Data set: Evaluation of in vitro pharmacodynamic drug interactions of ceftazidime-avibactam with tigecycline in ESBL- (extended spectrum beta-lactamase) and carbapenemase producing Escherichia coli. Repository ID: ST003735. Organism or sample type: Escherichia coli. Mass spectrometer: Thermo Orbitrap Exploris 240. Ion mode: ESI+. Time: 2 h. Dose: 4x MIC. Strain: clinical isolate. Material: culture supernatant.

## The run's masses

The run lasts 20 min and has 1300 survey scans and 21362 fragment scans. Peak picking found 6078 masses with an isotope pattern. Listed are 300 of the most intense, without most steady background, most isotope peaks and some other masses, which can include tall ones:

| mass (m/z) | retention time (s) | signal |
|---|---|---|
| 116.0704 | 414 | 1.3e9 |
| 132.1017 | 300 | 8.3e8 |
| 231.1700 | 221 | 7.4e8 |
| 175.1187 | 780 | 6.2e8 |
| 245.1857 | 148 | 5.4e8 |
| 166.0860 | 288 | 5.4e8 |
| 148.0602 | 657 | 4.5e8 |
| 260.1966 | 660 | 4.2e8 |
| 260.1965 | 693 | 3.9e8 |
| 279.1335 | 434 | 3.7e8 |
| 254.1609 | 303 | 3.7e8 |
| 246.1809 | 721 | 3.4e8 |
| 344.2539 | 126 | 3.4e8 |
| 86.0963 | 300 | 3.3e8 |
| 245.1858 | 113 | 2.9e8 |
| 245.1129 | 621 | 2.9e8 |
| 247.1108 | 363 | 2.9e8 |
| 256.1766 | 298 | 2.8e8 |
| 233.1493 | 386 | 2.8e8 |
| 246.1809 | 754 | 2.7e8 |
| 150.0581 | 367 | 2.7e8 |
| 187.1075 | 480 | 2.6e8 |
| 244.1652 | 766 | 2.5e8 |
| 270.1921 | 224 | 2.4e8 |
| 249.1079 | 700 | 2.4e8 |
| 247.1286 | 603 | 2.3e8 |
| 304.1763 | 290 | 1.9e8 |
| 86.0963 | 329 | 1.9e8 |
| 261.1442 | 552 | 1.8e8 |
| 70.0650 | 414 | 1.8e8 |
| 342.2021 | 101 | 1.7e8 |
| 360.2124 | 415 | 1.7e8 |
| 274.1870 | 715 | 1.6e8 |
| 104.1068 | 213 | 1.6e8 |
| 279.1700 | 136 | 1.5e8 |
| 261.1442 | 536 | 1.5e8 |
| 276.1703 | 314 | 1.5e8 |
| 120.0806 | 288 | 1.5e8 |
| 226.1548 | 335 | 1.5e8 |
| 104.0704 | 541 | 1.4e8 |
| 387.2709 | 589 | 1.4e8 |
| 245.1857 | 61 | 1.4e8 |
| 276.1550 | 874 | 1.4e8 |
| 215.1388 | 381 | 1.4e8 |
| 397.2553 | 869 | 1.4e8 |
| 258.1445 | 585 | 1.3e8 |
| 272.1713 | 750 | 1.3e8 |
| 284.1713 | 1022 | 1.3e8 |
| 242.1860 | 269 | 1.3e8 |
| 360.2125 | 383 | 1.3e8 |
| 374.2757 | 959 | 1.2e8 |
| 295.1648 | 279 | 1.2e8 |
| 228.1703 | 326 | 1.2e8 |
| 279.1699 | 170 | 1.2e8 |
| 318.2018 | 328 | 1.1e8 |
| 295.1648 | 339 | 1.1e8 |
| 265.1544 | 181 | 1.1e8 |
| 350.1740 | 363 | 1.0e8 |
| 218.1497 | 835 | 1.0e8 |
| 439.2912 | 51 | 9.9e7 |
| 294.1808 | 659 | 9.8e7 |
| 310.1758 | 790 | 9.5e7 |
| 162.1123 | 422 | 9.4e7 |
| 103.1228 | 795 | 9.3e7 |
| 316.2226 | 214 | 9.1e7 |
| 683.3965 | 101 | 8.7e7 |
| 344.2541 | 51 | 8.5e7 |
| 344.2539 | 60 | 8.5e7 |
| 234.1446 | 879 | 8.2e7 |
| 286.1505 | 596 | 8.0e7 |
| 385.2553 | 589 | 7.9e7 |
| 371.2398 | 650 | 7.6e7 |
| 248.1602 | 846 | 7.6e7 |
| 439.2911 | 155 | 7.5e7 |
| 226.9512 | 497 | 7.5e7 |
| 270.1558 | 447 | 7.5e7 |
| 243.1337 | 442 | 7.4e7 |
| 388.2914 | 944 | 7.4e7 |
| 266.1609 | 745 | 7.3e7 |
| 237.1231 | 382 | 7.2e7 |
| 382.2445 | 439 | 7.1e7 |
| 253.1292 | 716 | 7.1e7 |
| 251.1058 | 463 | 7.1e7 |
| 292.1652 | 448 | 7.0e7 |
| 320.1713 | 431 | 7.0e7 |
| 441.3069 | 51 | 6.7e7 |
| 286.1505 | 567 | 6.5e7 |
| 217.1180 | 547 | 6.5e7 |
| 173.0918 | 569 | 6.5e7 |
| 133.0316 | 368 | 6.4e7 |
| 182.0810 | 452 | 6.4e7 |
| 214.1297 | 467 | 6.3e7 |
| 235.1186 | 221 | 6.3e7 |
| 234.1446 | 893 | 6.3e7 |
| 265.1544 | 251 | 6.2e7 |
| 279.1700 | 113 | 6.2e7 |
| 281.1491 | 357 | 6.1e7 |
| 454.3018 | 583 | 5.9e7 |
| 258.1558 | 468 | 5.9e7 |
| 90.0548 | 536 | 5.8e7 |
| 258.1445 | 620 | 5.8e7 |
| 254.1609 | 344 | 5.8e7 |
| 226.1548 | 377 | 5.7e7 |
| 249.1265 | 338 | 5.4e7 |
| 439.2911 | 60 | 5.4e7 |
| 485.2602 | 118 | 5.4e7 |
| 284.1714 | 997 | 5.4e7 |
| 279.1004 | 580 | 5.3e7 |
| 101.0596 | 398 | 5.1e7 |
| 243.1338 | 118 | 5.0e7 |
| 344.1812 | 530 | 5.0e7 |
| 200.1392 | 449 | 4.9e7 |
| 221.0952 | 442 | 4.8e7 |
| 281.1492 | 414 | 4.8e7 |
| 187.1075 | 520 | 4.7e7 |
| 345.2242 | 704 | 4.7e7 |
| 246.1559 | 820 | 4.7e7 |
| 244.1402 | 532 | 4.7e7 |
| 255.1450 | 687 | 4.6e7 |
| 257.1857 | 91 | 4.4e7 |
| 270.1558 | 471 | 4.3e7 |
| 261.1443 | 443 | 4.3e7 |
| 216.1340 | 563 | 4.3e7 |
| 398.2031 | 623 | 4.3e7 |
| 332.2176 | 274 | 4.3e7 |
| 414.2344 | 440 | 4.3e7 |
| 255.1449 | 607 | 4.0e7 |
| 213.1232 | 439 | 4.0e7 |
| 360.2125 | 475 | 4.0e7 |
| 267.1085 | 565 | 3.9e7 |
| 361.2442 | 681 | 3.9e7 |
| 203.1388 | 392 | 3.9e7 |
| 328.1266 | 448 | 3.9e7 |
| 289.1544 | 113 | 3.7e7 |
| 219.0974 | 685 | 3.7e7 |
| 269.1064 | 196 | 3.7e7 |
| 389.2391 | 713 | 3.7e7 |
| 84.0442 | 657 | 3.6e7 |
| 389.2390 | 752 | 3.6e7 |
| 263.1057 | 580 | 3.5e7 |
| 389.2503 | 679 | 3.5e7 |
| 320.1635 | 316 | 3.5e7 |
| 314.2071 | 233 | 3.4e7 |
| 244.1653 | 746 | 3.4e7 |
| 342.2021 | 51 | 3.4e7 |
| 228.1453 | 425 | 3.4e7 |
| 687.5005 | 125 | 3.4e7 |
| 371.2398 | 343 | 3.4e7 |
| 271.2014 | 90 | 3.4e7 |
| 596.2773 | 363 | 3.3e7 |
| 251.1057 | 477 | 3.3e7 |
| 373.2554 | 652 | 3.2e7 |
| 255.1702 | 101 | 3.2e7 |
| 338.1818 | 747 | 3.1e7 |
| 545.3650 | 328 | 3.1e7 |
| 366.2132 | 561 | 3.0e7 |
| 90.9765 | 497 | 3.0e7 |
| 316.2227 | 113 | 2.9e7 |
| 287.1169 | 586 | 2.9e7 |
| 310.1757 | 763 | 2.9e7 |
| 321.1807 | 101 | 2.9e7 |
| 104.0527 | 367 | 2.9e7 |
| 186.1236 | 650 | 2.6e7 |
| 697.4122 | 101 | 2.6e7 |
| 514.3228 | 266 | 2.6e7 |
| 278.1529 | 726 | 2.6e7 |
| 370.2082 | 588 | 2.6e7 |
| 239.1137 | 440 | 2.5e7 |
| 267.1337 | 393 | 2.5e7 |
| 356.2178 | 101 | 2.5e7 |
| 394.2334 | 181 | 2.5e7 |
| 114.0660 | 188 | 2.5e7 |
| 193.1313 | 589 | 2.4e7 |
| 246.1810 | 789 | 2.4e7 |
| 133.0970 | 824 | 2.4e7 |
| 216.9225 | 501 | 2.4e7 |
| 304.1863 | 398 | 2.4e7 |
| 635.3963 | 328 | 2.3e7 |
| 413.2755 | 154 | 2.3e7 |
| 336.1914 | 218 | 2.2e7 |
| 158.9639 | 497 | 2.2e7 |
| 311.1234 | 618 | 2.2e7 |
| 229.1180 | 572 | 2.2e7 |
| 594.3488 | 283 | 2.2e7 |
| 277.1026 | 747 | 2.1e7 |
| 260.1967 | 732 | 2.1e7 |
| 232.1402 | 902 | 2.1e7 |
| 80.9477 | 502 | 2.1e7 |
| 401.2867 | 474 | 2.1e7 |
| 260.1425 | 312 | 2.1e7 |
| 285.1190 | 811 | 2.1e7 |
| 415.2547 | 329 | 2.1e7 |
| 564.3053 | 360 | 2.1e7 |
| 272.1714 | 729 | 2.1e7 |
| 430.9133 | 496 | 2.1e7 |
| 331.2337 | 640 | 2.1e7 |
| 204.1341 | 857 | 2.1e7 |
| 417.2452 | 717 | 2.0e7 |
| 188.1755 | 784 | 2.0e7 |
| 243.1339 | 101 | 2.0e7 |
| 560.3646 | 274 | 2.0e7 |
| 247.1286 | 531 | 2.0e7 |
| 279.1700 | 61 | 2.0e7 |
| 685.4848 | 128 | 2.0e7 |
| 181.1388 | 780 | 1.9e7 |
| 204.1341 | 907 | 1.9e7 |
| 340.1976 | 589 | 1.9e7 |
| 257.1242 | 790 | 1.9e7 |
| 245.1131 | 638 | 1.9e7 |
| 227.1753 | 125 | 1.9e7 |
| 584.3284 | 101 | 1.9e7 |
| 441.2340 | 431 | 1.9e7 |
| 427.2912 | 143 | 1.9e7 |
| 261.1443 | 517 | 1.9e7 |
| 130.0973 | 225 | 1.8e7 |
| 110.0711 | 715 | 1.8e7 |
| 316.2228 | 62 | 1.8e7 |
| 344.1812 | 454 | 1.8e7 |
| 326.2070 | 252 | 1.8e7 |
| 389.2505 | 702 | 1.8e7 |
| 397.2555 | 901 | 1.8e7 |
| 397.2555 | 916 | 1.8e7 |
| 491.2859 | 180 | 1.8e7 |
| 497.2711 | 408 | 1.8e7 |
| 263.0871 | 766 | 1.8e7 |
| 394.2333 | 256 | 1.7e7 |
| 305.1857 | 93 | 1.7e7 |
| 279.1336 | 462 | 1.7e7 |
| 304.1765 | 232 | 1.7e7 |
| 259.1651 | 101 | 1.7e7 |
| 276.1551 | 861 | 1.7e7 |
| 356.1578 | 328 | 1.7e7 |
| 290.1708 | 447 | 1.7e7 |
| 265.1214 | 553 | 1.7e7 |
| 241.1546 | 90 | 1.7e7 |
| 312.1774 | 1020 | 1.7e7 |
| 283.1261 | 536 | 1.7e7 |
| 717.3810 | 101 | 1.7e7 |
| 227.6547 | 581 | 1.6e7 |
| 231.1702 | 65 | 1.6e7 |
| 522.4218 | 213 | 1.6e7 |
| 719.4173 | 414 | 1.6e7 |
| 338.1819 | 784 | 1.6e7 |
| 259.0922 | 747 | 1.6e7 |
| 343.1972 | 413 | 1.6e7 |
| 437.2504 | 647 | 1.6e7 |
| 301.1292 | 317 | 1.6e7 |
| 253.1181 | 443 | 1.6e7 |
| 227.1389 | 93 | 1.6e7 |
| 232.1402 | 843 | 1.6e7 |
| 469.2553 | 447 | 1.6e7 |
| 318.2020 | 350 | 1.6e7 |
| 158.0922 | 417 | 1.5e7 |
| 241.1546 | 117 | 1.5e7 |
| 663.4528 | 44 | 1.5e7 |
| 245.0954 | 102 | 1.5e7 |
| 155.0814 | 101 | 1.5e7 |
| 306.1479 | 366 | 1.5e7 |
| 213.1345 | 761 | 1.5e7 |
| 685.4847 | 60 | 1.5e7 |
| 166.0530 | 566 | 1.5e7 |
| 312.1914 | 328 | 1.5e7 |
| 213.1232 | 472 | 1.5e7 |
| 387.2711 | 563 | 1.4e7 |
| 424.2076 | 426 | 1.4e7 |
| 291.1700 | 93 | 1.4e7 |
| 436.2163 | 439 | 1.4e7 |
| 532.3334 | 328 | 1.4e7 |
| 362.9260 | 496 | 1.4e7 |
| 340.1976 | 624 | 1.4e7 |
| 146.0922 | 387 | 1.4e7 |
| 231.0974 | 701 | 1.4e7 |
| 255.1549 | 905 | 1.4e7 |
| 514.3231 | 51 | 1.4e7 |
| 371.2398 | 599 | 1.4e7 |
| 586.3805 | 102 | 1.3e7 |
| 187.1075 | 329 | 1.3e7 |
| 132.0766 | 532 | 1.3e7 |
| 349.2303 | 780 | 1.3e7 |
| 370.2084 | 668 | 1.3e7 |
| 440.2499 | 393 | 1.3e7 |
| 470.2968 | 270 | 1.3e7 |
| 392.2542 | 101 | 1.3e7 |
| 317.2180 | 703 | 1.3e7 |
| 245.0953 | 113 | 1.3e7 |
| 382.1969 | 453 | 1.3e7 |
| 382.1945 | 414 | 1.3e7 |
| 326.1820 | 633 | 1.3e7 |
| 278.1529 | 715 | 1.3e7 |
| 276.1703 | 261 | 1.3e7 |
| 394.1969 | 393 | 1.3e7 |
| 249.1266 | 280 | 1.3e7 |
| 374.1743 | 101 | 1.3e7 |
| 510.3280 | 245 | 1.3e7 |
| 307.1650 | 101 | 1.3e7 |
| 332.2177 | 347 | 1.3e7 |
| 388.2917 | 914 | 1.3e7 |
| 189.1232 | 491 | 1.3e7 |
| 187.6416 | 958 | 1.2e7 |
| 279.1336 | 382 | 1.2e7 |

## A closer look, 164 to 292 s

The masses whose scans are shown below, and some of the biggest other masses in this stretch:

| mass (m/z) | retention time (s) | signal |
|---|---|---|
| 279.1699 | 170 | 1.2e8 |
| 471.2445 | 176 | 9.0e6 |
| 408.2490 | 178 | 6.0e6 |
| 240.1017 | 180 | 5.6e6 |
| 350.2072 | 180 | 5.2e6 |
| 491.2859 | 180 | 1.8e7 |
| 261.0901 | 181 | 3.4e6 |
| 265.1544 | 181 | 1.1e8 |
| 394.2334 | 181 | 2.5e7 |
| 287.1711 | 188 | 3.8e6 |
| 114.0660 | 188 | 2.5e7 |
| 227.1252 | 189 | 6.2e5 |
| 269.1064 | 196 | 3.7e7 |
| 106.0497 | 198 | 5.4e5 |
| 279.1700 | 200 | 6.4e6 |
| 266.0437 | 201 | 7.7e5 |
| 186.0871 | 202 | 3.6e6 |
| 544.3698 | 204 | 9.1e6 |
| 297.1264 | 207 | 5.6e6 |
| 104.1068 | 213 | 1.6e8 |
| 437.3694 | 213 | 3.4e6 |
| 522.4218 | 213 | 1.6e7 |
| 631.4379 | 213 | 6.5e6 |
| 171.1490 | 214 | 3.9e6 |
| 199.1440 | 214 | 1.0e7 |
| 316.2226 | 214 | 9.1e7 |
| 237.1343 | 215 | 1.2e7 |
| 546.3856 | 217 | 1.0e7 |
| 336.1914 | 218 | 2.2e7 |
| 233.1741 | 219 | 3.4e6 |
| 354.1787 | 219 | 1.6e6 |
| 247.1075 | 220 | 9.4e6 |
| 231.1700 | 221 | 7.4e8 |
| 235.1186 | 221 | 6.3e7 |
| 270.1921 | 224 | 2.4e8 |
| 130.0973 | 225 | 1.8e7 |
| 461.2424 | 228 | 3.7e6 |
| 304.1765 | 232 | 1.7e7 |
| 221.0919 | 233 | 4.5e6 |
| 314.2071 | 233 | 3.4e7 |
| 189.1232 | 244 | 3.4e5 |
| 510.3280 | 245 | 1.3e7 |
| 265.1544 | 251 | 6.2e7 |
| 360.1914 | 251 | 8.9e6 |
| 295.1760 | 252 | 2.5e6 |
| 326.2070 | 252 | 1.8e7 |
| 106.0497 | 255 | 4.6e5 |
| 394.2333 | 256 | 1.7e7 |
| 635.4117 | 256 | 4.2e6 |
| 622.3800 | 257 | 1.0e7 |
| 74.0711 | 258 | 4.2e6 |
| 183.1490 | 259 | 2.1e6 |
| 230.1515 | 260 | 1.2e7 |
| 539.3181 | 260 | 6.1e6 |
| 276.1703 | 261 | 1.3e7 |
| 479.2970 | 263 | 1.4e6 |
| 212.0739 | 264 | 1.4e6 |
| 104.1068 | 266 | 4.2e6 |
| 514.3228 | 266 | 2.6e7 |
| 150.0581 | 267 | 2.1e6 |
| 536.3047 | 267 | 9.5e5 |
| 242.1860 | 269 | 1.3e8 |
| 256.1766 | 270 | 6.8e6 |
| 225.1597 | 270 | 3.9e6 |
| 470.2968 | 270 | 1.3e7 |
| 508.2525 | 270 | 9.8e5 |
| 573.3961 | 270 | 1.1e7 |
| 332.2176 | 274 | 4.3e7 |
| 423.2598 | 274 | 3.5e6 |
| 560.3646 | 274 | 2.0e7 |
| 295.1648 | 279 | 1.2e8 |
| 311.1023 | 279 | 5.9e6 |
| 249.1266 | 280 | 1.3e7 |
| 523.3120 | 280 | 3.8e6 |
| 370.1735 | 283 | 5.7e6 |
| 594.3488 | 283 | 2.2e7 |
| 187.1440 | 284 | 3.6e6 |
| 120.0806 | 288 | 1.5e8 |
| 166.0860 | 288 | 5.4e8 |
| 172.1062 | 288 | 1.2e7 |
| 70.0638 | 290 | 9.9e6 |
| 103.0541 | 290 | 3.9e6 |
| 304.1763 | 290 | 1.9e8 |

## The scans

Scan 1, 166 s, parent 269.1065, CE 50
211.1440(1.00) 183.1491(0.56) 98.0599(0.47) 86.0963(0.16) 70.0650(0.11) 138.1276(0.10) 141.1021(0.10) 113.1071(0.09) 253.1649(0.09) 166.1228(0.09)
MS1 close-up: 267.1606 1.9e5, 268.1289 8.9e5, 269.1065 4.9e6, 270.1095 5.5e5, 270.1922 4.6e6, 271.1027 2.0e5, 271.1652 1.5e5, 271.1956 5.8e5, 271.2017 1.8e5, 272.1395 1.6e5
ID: Composition C11H17N4O2S+; not identified further. This scan alone may not settle the call. Some main peaks are unassigned, so the spectrum may be mixed.

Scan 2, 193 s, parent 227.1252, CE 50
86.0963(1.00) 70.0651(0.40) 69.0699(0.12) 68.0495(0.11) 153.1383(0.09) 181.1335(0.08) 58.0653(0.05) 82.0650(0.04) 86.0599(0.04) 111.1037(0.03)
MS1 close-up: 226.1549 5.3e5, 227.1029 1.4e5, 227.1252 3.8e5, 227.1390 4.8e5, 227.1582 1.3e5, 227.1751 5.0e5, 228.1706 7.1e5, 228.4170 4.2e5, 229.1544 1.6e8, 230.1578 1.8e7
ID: Small ions: 153.1383 C9H17N2+, 86.0963 C5H12N+, 70.0651 C4H8N+, 69.0699 C5H9+, 68.0495 C4H6N+. Tentative formulas, best first: C8H15N6O2+ 0.11. The spectrum may be mixed.

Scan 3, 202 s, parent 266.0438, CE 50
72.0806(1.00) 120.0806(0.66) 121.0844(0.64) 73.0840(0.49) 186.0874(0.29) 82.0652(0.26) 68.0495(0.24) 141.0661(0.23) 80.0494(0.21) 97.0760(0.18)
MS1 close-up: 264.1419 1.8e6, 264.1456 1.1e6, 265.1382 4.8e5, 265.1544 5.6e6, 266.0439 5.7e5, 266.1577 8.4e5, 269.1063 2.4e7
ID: [M+H]+ of C7H11N3O6S; a weak lead is Avibactam, NC(=O)C1CCC2CN1C(=O)N2OS(=O)(=O)O or something close to it. (p = 0.60) The spectrum may be mixed.
Ranked candidates for C7H11N3O6S [M+H]+: Avibactam, NC(=O)C1CCC2CN1C(=O)N2OS(=O)(=O)O: 0.36; O=C(NS(=O)(=O)O)C1CCC2CN1C(=O)N2O: 0.07; O=CNC1CCC2CN1C(=O)N2OS(=O)(=O)O: 0.04; none of these: 0.53
Peak assignments: 68.0495: C4H6N+ (C3H6N2O6S lost); 72.0806: C4H10N+ (C3H2N2O6S lost); 80.0494: C5H6N+ (C2H6N2O6S lost); 82.0652: C5H8N+ (C2H4N2O6S lost); 97.0760: C5H9N2+ (C2H3NO6S lost); 141.0661: C6H9N2O2+ (CH3NO4S lost); 186.0874: C7H12N3O3+ (SO3 lost)

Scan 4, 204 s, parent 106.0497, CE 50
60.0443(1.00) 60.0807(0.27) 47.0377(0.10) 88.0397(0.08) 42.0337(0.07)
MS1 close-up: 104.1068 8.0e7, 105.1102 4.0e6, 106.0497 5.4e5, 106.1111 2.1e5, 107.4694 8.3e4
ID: [M+H]+ of C3H7NO3; a weak lead is SERINE, NC(CO)C(=O)O or something close to it. (p = 0.51).
Ranked candidates for C3H7NO3 [M+H]+: SERINE, NC(CO)C(=O)O: 0.41; none of these: 0.59
Peak assignments: 42.0337: C2H4N+ (CH2O2 + H2O lost); 60.0443: C2H6NO+ (CH2O2 lost); 88.0397: C3H6NO2+ (H2O lost)

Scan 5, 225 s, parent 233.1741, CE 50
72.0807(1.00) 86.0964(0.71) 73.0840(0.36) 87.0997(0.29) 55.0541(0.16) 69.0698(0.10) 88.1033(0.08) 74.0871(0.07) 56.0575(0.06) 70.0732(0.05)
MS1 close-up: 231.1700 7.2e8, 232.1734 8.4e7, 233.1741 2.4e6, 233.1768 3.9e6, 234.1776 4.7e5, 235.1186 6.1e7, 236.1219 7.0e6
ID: Small ions: 86.0964 C5H12N+, 72.0807 C4H10N+, 69.0698 C5H9+, 55.0541 C4H7+.

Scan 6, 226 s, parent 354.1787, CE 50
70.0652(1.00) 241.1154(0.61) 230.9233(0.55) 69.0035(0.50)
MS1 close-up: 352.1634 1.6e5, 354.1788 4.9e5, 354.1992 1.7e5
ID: Composition C15H29KN3O4+; not identified further. This ion alone may not settle the call.

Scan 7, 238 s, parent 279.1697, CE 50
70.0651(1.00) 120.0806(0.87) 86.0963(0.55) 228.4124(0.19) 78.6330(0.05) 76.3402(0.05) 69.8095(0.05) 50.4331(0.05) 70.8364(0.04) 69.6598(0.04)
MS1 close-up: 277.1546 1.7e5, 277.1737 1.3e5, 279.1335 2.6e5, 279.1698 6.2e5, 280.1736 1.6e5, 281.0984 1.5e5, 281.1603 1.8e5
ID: C15H23N2O3+; most likely C15H22N2O3 as [M+H]+. No structure assigned. (p = 0.99).
Ranked candidates for C15H22N2O3 [M+H]+: H-Leu-Phe-OH, CC(C)CC(N)C(=O)NC(Cc1ccccc1)C(=O)O: 0.06; H-Ile-Phe, CCC(C)C(N)C(=O)NC(Cc1ccccc1)C(=O)O: 0.05; Phenylalanylisoleucine, CCC(C)C(NC(=O)C(N)Cc1ccccc1)C(=O)O: 0.05; H-Phe-Leu-OH, CC(C)CC(NC(=O)C(N)Cc1ccccc1)C(=O)O: 0.04; none of these: 0.80
Peak assignments: 70.0651: C4H8N+; 86.0963: C5H12N+ (C10H11NO3 lost); 120.0806: C8H10N+ (C7H13NO3 lost)

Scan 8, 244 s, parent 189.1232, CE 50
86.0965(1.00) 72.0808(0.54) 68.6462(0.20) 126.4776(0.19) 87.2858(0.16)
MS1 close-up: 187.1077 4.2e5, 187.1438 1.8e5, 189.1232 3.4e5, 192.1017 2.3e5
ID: C8H17N2O3+; most likely C8H16N2O3 as [M+H]+. No structure assigned. (p = 0.96).
Peak assignments: 72.0808: C4H10N+ (C4H7NO3 lost); 86.0965: C5H12N+ (C3H5NO3 lost)

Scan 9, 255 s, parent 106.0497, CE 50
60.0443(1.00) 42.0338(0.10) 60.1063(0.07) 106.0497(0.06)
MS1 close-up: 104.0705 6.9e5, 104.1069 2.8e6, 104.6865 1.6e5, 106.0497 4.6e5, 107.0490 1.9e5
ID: C3H8NO3+; most likely C3H7NO3 as [M+H]+. No structure assigned. (p = 1.00).
Ranked candidates for C3H7NO3 [M+H]+: SERINE, NC(CO)C(=O)O: 0.37; none of these: 0.63
Peak assignments: 42.0338: C2H4N+ (CH2O2 + H2O lost); 60.0443: C2H6NO+ (CH2O2 lost); 106.0497: C3H8NO3+ precursor

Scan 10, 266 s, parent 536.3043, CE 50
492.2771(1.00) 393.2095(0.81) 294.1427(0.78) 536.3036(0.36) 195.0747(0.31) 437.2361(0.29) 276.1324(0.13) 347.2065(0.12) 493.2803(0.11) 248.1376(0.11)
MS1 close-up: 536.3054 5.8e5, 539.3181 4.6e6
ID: C24H43N5NaO7+; most likely C24H43N5O7 as [M+Na]+. No structure assigned. (p = 0.95).
Ranked candidates for C24H43N5O7 [M+Na]+: CC(C)C(N)C(=O)N1CCCC1C(=O)NC(C(=O)NC(C(=O)NC(C(=O)O)C(C)C)C(C)C)C(C)O (in silico): 0.08; CC(C)C(NC(=O)C(NC(=O)C(NC(=O)C(NC(=O)C1CCCN1)C(C)O)C(C)C)C(C)C)C(=O)O (in silico): 0.08; none of these: 0.84
Peak assignments: 248.1376: C11H19N3NaO2+; 276.1324: C12H19N3NaO3+; 294.1427: C12H21N3NaO4+; 393.2095: C17H30N4NaO5+ (C7H13NO2 lost); 437.2361: C19H34N4NaO6+ (C5H9NO lost); 536.3036: C24H43N5NaO7+ precursor

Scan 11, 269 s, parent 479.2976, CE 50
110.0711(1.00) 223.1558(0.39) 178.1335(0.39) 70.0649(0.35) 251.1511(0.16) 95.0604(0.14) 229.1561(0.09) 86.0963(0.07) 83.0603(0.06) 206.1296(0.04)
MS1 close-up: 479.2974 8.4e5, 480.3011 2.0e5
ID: Composition C23H39N6O5+; not identified further. (p = 1.00).
Peak assignments: 70.0649: C4H8N+; 83.0603: C4H7N2+; 86.0963: C5H12N+; 95.0604: C5H7N2+; 110.0711: C5H8N3+; 178.1335: C10H16N3+; 223.1558: C11H19N4O+

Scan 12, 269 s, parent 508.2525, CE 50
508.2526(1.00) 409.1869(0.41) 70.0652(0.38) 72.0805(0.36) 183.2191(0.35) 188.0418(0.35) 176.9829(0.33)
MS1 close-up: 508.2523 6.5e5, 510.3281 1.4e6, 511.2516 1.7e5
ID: C22H39KN5O6+; most likely C22H39N5O6 as [M+K]+. No structure assigned. This ion alone may not settle the call. (p = 0.91).
Peak assignments: 70.0652: C4H8N+; 72.0805: C4H10N+; 176.9829: C6H4KNO3+•; 508.2526: C22H39KN5O6+ precursor

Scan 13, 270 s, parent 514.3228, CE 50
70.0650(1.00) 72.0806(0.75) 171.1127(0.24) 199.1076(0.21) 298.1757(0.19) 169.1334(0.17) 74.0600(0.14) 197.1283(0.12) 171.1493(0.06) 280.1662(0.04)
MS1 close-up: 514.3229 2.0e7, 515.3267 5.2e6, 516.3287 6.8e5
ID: C24H44N5O7+; most likely C24H43N5O7 as [M+H]+. No structure assigned. (p = 0.99).
Ranked candidates for C24H43N5O7 [M+H]+: CC(C)C(NC(=O)C(NC(=O)C(NC(=O)C1CCCN1C(=O)C(N)C(C)O)C(C)C)C(C)C)C(=O)O (in silico): 0.22; none of these: 0.78
Peak assignments: 70.0650: C4H8N+; 72.0806: C4H10N+; 74.0600: C3H8NO+; 169.1334: C9H17N2O+; 171.1127: C8H15N2O2+; 171.1493: C9H19N2O+; 197.1283: C10H17N2O2+; 199.1076: C9H15N2O3+; 298.1757: C14H24N3O4+

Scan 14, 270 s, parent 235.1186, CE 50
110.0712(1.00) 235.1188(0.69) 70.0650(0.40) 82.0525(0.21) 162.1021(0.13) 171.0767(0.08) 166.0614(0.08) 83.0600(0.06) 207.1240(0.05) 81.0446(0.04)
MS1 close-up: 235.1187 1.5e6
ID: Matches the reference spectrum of Cyclo(his-pro). Formula C11H14N4O2, ion [M+H]+, structure O=C1NC(Cc2cnc[nH]2)C(=O)N2CCCC12.
Peak assignments: 70.0650: C4H8N+ (C7H7N3O2 lost); 81.0446: C4H5N2+ (C7H10N2O2 lost); 83.0600: C4H7N2+ (C7H8N2O2 lost); 110.0712: C5H8N3+ (C6H7NO2 lost); 162.1021: C9H12N3+ (C2H3NO2 lost); 166.0614: C7H8N3O2+ (C4H7N lost); 207.1240: C10H15N4O+ (CO lost); 235.1188: C11H15N4O2+ precursor

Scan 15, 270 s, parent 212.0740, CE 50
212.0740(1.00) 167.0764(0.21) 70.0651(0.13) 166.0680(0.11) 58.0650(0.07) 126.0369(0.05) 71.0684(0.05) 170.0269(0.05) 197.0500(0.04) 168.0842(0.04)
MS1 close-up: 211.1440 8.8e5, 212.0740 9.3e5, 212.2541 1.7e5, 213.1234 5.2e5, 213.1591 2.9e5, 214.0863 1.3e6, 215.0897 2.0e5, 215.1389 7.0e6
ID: Best formula C10H13NO2S as [M+H]+; not identified further.
Peak assignments: 58.0650: C3H8N+ (C7H6O2S lost); 70.0651: C4H8N+ (C6H6O2S lost); 126.0369: C6H8NS+ (C4H6O2 lost); 166.0680: C9H12NS+ (CH2O2 lost); 167.0764: C9H13NS+•; 168.0842: C9H14NS+ (CO2 lost); 170.0269: C7H8NO2S+ (C3H6 lost); 197.0500: C9H11NO2S+•; 212.0740: C10H14NO2S+ precursor

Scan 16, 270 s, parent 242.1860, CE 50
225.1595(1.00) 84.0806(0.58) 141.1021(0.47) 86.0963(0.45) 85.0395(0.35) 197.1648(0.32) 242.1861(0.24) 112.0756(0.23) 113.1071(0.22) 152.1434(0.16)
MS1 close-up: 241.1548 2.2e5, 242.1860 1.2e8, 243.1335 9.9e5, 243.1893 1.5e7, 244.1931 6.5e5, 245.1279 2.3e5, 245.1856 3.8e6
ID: Composition C12H24N3O2+; not identified further. (p = 0.98).
Peak assignments: 84.0806: C5H10N+ (C7H14N2O2 lost); 85.0395: C3H5N2O+ (C9H19NO lost); 86.0963: C5H12N+ (C7H12N2O2 lost); 112.0756: C6H10NO+ (C6H14N2O lost); 113.1071: C6H13N2+ (C6H11NO2 lost); 141.1021: C7H13N2O+ (C5H11NO lost); 152.1434: C10H18N+ (C2H6N2O2 lost); 197.1648: C11H21N2O+ (CH3NO lost); 225.1595: C12H21N2O2+ (NH3 lost); 242.1861: C12H24N3O2+ precursor

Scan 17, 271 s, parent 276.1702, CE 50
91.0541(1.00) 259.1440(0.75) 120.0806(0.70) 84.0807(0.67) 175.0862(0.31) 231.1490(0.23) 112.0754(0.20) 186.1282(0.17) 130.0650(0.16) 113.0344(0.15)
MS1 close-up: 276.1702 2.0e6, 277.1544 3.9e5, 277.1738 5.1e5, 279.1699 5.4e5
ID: C15H22N3O2+; most likely C15H21N3O2 as [M+H]+. No structure assigned. (p = 0.97).
Ranked candidates for C15H21N3O2 [M+H]+: 3-(4-aminobutyl)-6-benzylpiperazine-2,5-dione, NCCCCC1NC(=O)C(Cc2ccccc2)NC1=O: 0.17; CC(C)(N)CC1NC(=O)C(Cc2ccccc2)NC1=O (in silico): 0.05; none of these: 0.78
Peak assignments: 84.0807: C5H10N+ (C10H12N2O2 lost); 91.0541: C7H7+ (C8H15N3O2 lost); 112.0754: C6H10NO+ (C9H12N2O lost); 113.0344: C4H5N2O2+ (C11H17N lost); 120.0806: C8H10N+ (C7H12N2O2 lost); 130.0650: C9H8N+ (C6H14N2O2 lost); 175.0862: C10H11N2O+ (C5H11NO lost); 186.1282: C13H16N+ (C2H6N2O2 lost); 231.1490: C14H19N2O+ (CH3NO lost); 259.1440: C15H19N2O2+ (NH3 lost)

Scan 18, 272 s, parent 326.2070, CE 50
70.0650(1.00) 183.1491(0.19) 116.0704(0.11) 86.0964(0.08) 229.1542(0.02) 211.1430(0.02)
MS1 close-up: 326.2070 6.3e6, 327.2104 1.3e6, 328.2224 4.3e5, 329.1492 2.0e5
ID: C16H28N3O4+; most likely C16H27N3O4 as [M+H]+. No structure assigned. (p = 0.99).
Ranked candidates for C16H27N3O4 [M+H]+: Pro-Ile-Pro, CCC(C)C(NC(=O)C1CCCN1)C(=O)N1CCCC1C(=O)O: 0.16; Ile-Pro-Pro, CCC(C)C(N)C(=O)N1CCCC1C(=O)N1CCCC1C(=O)O: 0.08; Pro-Leu-Pro, CC(C)CC(NC(=O)C1CCCN1)C(=O)N1CCCC1C(=O)O: 0.07; none of these: 0.69
Peak assignments: 70.0650: C4H8N+; 86.0964: C5H12N+; 116.0704: C5H10NO2+; 183.1491: C10H19N2O+ (C6H9NO3 lost)

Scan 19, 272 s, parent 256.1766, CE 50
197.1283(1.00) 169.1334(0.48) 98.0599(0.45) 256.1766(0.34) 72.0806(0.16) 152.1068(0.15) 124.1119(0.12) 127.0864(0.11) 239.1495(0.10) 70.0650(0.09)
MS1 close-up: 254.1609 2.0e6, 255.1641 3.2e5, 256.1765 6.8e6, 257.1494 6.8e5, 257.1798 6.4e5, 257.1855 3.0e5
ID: C11H22N5O2+; most likely C11H21N5O2 as [M+H]+. No structure assigned. (p = 0.99). Likely class: Carboxylic acids and derivatives.
Ranked candidates for C11H21N5O2 [M+H]+: CC(C)C1NC(=O)C(CCCNC(=N)N)NC1=O (in silico): 0.20; none of these: 0.80
Peak assignments: 70.0650: C4H8N+ (C7H14N4O2 lost); 72.0806: C4H10N+ (C7H12N4O2 lost); 98.0599: C5H8NO+ (C6H14N4O lost); 124.1119: C8H14N+ (C3H8N4O2 lost); 127.0864: C6H11N2O+ (C5H11N3O lost); 152.1068: C9H14NO+ (C2H8N4O lost); 169.1334: C9H17N2O+ (C2H5N3O lost); 197.1283: C10H17N2O2+ (CH5N3 lost); 239.1495: C11H19N4O2+ (NH3 lost); 256.1766: C11H22N5O2+ precursor

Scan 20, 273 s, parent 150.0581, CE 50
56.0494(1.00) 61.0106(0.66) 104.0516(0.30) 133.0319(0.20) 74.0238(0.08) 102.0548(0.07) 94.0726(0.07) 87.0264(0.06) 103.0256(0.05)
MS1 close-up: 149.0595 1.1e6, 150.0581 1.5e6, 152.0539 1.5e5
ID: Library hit: Methionine; C5H11NO2S; [M+H]+; CSCCC(N)C(=O)O.
Peak assignments: 56.0494: C3H6N+ (C2H6O2S lost); 61.0106: C2H5S+ (C3H7NO2 lost); 74.0238: C2H4NO2+ (C3H8S lost); 87.0264: C4H7S+ (CH5NO2 lost); 102.0548: C4H8NO2+ (CH4S lost); 133.0319: C5H9O2S+ (NH3 lost)

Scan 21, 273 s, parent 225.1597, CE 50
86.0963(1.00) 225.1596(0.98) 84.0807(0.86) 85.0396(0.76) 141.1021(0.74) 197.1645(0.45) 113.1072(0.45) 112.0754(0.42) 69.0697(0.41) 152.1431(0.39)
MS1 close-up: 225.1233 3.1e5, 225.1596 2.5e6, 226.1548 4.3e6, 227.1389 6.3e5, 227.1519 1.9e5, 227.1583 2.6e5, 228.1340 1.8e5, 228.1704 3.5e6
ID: Comes out with scan 16, which has this ion among its fragments, so it may be a piece formed before the scan. Going by this scan only: Best ion formula, uncertain: C12H21N2O2+. (p = 0.80).
Peak assignments: 69.0697: C5H9+ (C7H12N2O2 lost); 84.0807: C5H10N+ (C7H11NO2 lost); 85.0396: C3H5N2O+ (C9H16O lost); 86.0963: C5H12N+ (C7H9NO2 lost); 112.0754: C6H10NO+ (C6H11NO lost); 113.1072: C6H13N2+ (C6H8O2 lost); 141.1021: C7H13N2O+ (C5H8O lost); 152.1431: C10H18N+ (C2H3NO2 lost); 197.1645: C11H21N2O+ (CO lost); 225.1596: C12H21N2O2+ precursor

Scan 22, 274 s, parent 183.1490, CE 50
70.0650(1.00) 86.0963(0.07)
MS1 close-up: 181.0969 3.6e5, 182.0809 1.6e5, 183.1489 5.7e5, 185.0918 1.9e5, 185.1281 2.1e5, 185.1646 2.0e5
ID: Composition C10H19N2O+; not identified further. (p = 1.00).
Peak assignments: 70.0650: C4H8N+ (C6H11NO lost); 86.0963: C5H12N+ (C5H7NO lost)

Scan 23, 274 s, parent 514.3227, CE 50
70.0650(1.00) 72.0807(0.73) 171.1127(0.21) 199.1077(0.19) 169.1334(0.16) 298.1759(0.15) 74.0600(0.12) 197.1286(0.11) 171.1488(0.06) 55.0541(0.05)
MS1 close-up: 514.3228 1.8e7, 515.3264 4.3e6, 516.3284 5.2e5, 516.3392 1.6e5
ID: C24H44N5O7+; most likely C24H43N5O7 as [M+H]+. No structure assigned. (p = 0.99). Likely class: Polypeptides.
Ranked candidates for C24H43N5O7 [M+H]+: CC(C)C(NC(=O)C(NC(=O)C(NC(=O)C1CCCN1C(=O)C(N)C(C)O)C(C)C)C(C)C)C(=O)O (in silico): 0.22; none of these: 0.78
Peak assignments: 55.0541: C4H7+; 70.0650: C4H8N+; 72.0807: C4H10N+; 74.0600: C3H8NO+; 169.1334: C9H17N2O+; 171.1127: C8H15N2O2+; 171.1488: C9H19N2O+; 197.1286: C10H17N2O2+; 199.1077: C9H15N2O3+; 298.1759: C14H24N3O4+

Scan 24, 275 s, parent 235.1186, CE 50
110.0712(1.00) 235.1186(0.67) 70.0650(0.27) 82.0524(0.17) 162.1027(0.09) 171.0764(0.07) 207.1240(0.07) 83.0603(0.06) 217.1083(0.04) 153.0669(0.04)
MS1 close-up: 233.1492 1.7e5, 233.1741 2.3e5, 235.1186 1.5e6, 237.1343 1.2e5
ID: Putatively Cyclo(his-pro) (C11H14N4O2, [M+H]+): O=C1NC(Cc2cnc[nH]2)C(=O)N2CCCC12 A positional isomer or stereoisomer could give the same spectrum.
Peak assignments: 70.0650: C4H8N+ (C7H7N3O2 lost); 83.0603: C4H7N2+ (C7H8N2O2 lost); 110.0712: C5H8N3+ (C6H7NO2 lost); 162.1027: C9H12N3+ (C2H3NO2 lost); 207.1240: C10H15N4O+ (CO lost); 217.1083: C11H13N4O+ (H2O lost); 235.1186: C11H15N4O2+ precursor

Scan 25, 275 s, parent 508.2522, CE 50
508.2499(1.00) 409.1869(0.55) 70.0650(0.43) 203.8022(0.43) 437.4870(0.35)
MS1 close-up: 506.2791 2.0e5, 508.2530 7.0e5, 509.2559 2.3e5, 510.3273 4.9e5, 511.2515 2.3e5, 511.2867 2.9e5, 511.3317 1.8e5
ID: C22H39KN5O6+; most likely C22H39N5O6 as [M+K]+. No structure assigned. This ion alone may not settle the call. (p = 0.92).
Peak assignments: 70.0650: C4H8N+; 508.2499: C22H39KN5O6+ precursor

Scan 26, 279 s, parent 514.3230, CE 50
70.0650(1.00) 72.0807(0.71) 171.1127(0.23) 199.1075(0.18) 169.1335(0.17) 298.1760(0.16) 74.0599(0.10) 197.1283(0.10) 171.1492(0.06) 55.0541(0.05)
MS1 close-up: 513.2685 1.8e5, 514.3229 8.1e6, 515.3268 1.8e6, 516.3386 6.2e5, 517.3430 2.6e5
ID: C24H44N5O7+; most likely C24H43N5O7 as [M+H]+. No structure assigned. (p = 0.99).
Ranked candidates for C24H43N5O7 [M+H]+: CC(C)C(NC(=O)C(NC(=O)C(NC(=O)C1CCCN1C(=O)C(N)C(C)O)C(C)C)C(C)C)C(=O)O (in silico): 0.22; none of these: 0.78
Peak assignments: 55.0541: C4H7+; 70.0650: C4H8N+; 72.0807: C4H10N+; 74.0599: C3H8NO+; 169.1335: C9H17N2O+; 171.1127: C8H15N2O2+; 171.1492: C9H19N2O+; 197.1283: C10H17N2O2+; 199.1075: C9H15N2O3+; 298.1760: C14H24N3O4+

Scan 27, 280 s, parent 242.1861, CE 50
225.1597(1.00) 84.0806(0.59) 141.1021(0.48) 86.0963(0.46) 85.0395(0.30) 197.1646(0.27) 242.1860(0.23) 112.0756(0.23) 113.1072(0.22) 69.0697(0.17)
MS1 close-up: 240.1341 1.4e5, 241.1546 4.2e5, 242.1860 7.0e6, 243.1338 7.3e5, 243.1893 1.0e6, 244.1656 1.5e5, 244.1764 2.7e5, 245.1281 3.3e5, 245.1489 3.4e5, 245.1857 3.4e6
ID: Composition C12H24N3O2+; not identified further. (p = 0.98).
Peak assignments: 69.0697: C5H9+ (C7H15N3O2 lost); 84.0806: C5H10N+ (C7H14N2O2 lost); 85.0395: C3H5N2O+ (C9H19NO lost); 86.0963: C5H12N+ (C7H12N2O2 lost); 112.0756: C6H10NO+ (C6H14N2O lost); 113.1072: C6H13N2+ (C6H11NO2 lost); 141.1021: C7H13N2O+ (C5H11NO lost); 197.1646: C11H21N2O+ (CH3NO lost); 225.1597: C12H21N2O2+ (NH3 lost); 242.1860: C12H24N3O2+ precursor

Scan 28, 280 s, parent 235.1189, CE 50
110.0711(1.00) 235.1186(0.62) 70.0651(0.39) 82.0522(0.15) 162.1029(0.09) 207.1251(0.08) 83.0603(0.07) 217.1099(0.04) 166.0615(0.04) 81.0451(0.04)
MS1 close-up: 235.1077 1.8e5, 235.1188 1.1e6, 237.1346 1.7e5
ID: Cyclo(his-pro), C11H14N4O2, [M+H]+, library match (level 2). SMILES C1CCN2C(=O)C(Cc3cnc[nH]3)NC(=O)C12.
Peak assignments: 70.0651: C4H8N+ (C7H7N3O2 lost); 81.0451: C4H5N2+ (C7H10N2O2 lost); 83.0603: C4H7N2+ (C7H8N2O2 lost); 110.0711: C5H8N3+ (C6H7NO2 lost); 162.1029: C9H12N3+ (C2H3NO2 lost); 166.0615: C7H8N3O2+ (C4H7N lost); 235.1186: C11H15N4O2+ precursor

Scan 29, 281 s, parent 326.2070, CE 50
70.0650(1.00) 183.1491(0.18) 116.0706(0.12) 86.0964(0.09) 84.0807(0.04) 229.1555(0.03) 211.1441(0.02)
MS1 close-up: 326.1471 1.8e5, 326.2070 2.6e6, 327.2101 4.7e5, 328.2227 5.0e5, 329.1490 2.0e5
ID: C16H28N3O4+; most likely C16H27N3O4 as [M+H]+. No structure assigned. (p = 0.99).
Ranked candidates for C16H27N3O4 [M+H]+: Pro-Ile-Pro, CCC(C)C(NC(=O)C1CCCN1)C(=O)N1CCCC1C(=O)O: 0.16; Ile-Pro-Pro, CCC(C)C(N)C(=O)N1CCCC1C(=O)N1CCCC1C(=O)O: 0.08; Pro-Leu-Pro, CC(C)CC(NC(=O)C1CCCN1)C(=O)N1CCCC1C(=O)O: 0.07; none of these: 0.69
Peak assignments: 70.0650: C4H8N+; 84.0807: C5H10N+; 86.0964: C5H12N+; 116.0706: C5H10NO2+; 183.1491: C10H19N2O+ (C6H9NO3 lost)

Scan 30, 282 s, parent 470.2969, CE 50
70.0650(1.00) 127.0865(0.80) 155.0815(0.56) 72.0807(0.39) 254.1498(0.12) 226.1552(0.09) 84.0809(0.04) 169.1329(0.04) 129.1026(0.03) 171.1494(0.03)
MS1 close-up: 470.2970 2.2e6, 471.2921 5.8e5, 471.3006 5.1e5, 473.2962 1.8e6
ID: This mass peaks at the same time as that of scan 12, and the two masses fit one molecule, C22H39N5O6, as [M+K]+ there and [M+H]+ here. The ion is then C22H40N5O6+.
Peak assignments: 70.0650: C4H8N+; 72.0807: C4H10N+; 127.0865: C6H11N2O+; 155.0815: C7H11N2O2+; 226.1552: C11H20N3O2+; 254.1498: C12H20N3O3+

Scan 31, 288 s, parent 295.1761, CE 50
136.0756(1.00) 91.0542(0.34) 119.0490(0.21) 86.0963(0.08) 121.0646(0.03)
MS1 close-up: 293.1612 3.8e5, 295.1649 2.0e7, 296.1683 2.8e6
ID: Best ion formula, uncertain: C14H23N4O3+. (p = 0.64) The spectrum may be mixed.
Peak assignments: 86.0963: C5H12N+; 91.0542: C7H7+; 119.0490: C8H7O+ (C6H16N4O2 lost); 136.0756: C8H10NO+ (C6H13N3O2 lost)

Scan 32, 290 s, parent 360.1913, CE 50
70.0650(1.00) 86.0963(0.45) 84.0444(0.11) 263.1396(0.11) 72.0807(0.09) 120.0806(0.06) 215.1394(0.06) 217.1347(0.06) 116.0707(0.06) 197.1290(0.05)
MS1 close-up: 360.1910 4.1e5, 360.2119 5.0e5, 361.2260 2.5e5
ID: Likely Pro-Pro-Phe, O=C(O)C(Cc1ccccc1)NC(=O)C1CCCN1C(=O)C1CCCN1 or a close isomer (C19H25N3O4, [M+H]+). (p = 0.71) The spectrum may be mixed.
Peak assignments: 70.0650: C4H8N+; 72.0807: C4H10N+; 84.0444: C4H6NO+; 86.0963: C5H12N+; 116.0707: C5H10NO2+; 120.0806: C8H10N+; 197.1290: C10H17N2O2+ (C9H9NO2 lost); 215.1394: C10H19N2O3+ (C9H7NO lost); 263.1396: C14H19N2O3+ (C5H7NO lost)

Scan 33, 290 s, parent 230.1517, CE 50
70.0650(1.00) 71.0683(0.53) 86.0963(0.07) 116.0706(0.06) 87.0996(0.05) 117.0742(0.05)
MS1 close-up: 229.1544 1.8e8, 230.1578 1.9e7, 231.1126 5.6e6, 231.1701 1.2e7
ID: Small ions: 116.0706 C5H10NO2+, 86.0963 C5H12N+, 70.0650 C4H8N+. The spectrum may be mixed.

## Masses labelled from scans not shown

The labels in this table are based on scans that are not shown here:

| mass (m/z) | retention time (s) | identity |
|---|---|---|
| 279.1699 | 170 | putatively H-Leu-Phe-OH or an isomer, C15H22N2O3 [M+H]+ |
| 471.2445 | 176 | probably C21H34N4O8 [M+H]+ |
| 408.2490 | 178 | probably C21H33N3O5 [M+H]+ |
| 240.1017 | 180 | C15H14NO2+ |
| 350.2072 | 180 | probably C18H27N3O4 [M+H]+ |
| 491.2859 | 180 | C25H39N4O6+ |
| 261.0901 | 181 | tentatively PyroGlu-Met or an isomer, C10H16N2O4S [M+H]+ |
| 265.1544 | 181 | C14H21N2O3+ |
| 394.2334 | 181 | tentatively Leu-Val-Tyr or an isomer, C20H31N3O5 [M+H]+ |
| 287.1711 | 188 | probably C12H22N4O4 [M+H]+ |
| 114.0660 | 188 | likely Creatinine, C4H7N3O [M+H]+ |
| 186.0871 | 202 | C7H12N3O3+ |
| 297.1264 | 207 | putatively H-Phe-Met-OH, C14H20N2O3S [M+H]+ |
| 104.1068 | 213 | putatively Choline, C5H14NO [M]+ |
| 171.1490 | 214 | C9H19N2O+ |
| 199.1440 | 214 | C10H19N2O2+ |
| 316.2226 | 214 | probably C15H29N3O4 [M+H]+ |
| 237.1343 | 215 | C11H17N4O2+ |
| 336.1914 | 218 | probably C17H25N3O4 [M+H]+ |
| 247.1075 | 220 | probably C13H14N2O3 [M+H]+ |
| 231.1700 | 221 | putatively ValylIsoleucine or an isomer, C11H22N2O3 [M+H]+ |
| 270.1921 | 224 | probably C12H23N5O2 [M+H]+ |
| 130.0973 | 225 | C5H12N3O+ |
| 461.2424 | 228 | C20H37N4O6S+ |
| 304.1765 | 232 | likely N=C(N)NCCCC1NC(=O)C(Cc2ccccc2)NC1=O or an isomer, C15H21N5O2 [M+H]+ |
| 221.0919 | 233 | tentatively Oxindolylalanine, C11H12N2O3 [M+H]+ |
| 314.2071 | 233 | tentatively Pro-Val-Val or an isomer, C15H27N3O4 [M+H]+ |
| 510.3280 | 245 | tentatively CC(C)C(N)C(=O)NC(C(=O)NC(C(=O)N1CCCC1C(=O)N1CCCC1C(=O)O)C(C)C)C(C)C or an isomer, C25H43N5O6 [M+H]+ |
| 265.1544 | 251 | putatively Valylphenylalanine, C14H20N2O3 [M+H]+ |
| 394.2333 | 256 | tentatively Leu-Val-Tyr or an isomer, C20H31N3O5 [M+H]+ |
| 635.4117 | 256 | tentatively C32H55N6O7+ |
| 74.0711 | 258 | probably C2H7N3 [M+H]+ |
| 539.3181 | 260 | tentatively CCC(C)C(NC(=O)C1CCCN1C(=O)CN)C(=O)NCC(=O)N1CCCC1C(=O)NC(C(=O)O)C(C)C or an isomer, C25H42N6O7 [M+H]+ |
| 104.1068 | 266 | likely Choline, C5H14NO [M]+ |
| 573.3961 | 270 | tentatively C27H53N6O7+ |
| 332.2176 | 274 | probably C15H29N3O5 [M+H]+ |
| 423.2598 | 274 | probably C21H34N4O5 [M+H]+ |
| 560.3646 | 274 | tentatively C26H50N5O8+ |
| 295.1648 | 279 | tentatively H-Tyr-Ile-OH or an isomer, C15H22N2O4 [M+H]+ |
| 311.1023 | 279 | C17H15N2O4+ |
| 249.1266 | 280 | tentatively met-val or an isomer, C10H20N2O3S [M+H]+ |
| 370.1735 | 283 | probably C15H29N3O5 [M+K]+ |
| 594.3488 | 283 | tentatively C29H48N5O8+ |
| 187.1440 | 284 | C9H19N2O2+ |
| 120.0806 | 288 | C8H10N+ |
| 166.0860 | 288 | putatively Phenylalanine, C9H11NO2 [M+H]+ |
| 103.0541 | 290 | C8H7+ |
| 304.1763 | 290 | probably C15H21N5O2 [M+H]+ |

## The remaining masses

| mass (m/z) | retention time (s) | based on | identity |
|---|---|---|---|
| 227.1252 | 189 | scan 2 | no label |
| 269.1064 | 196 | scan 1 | probably C11H17N4O2S+ (the spectrum may be mixed) |
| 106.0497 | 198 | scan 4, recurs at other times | tentatively SERINE or an isomer, C3H7NO3 [M+H]+ (perhaps background, or a peak's tail) |
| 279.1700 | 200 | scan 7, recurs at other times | probably C15H22N2O3 [M+H]+ (perhaps background, or a peak's tail) |
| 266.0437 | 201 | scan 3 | tentatively Avibactam or an isomer, C7H11N3O6S [M+H]+ (the spectrum may be mixed) |
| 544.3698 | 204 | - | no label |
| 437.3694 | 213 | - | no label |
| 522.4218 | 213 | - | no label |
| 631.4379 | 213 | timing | probably [2M+H]+ of the molecule that gives 316.2226 (C15H29N3O4) |
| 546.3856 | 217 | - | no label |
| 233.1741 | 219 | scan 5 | no label |
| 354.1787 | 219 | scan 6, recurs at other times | probably C15H29KN3O4+ (perhaps background, or a peak's tail) |
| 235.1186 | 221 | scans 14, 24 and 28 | putatively Cyclo(his-pro), C11H14N4O2 [M+H]+ |
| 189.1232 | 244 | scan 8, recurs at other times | probably C8H16N2O3 [M+H]+ (perhaps background, or a peak's tail) |
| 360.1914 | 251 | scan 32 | likely Pro-Pro-Phe or an isomer, C19H25N3O4 [M+H]+ (the spectrum may be mixed) |
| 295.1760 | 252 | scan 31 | tentatively C14H23N4O3+ (the spectrum may be mixed) |
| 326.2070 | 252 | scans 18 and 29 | probably C16H27N3O4 [M+H]+ |
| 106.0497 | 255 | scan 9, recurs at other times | probably C3H7NO3 [M+H]+ (perhaps background, or a peak's tail) |
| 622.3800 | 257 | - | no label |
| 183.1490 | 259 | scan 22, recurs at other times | C10H19N2O+ (perhaps background, or a peak's tail) |
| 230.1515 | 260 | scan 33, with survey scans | probably an isotope peak of 229.1543 |
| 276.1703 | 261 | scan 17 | probably C15H21N3O2 [M+H]+ |
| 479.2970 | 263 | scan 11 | C23H39N6O5+ |
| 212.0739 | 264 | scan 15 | probably C10H13NO2S [M+H]+ |
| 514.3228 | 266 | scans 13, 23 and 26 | probably C24H43N5O7 [M+H]+ |
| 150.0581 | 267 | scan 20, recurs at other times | putatively Methionine, C5H11NO2S [M+H]+ (perhaps background, or a peak's tail) |
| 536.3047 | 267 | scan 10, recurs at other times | probably C24H43N5O7 [M+Na]+ (perhaps background, or a peak's tail) |
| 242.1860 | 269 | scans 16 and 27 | C12H24N3O2+ |
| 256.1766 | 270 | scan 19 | probably C11H21N5O2 [M+H]+ |
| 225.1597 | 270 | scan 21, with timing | C12H21N2O2+, probably an in-source fragment of the molecule that gives 242.1860 (C12H24N3O2+) |
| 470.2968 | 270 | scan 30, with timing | probably [M+H]+ of the molecule that gives 508.2525 (C22H39N5O6) |
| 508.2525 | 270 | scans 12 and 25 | probably C22H39N5O6 [M+K]+ |
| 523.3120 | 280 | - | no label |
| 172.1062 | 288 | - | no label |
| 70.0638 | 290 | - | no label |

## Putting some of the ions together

- At 214 s, 2 masses probably come from one molecule, C15H29N3O4: 316.2226 [M+H]+ and 631.4379 [2M+H]+.
- At 270 s, 2 masses probably come from one molecule, C22H39N5O6: 508.2525 [M+K]+ and 470.2968 [M+H]+.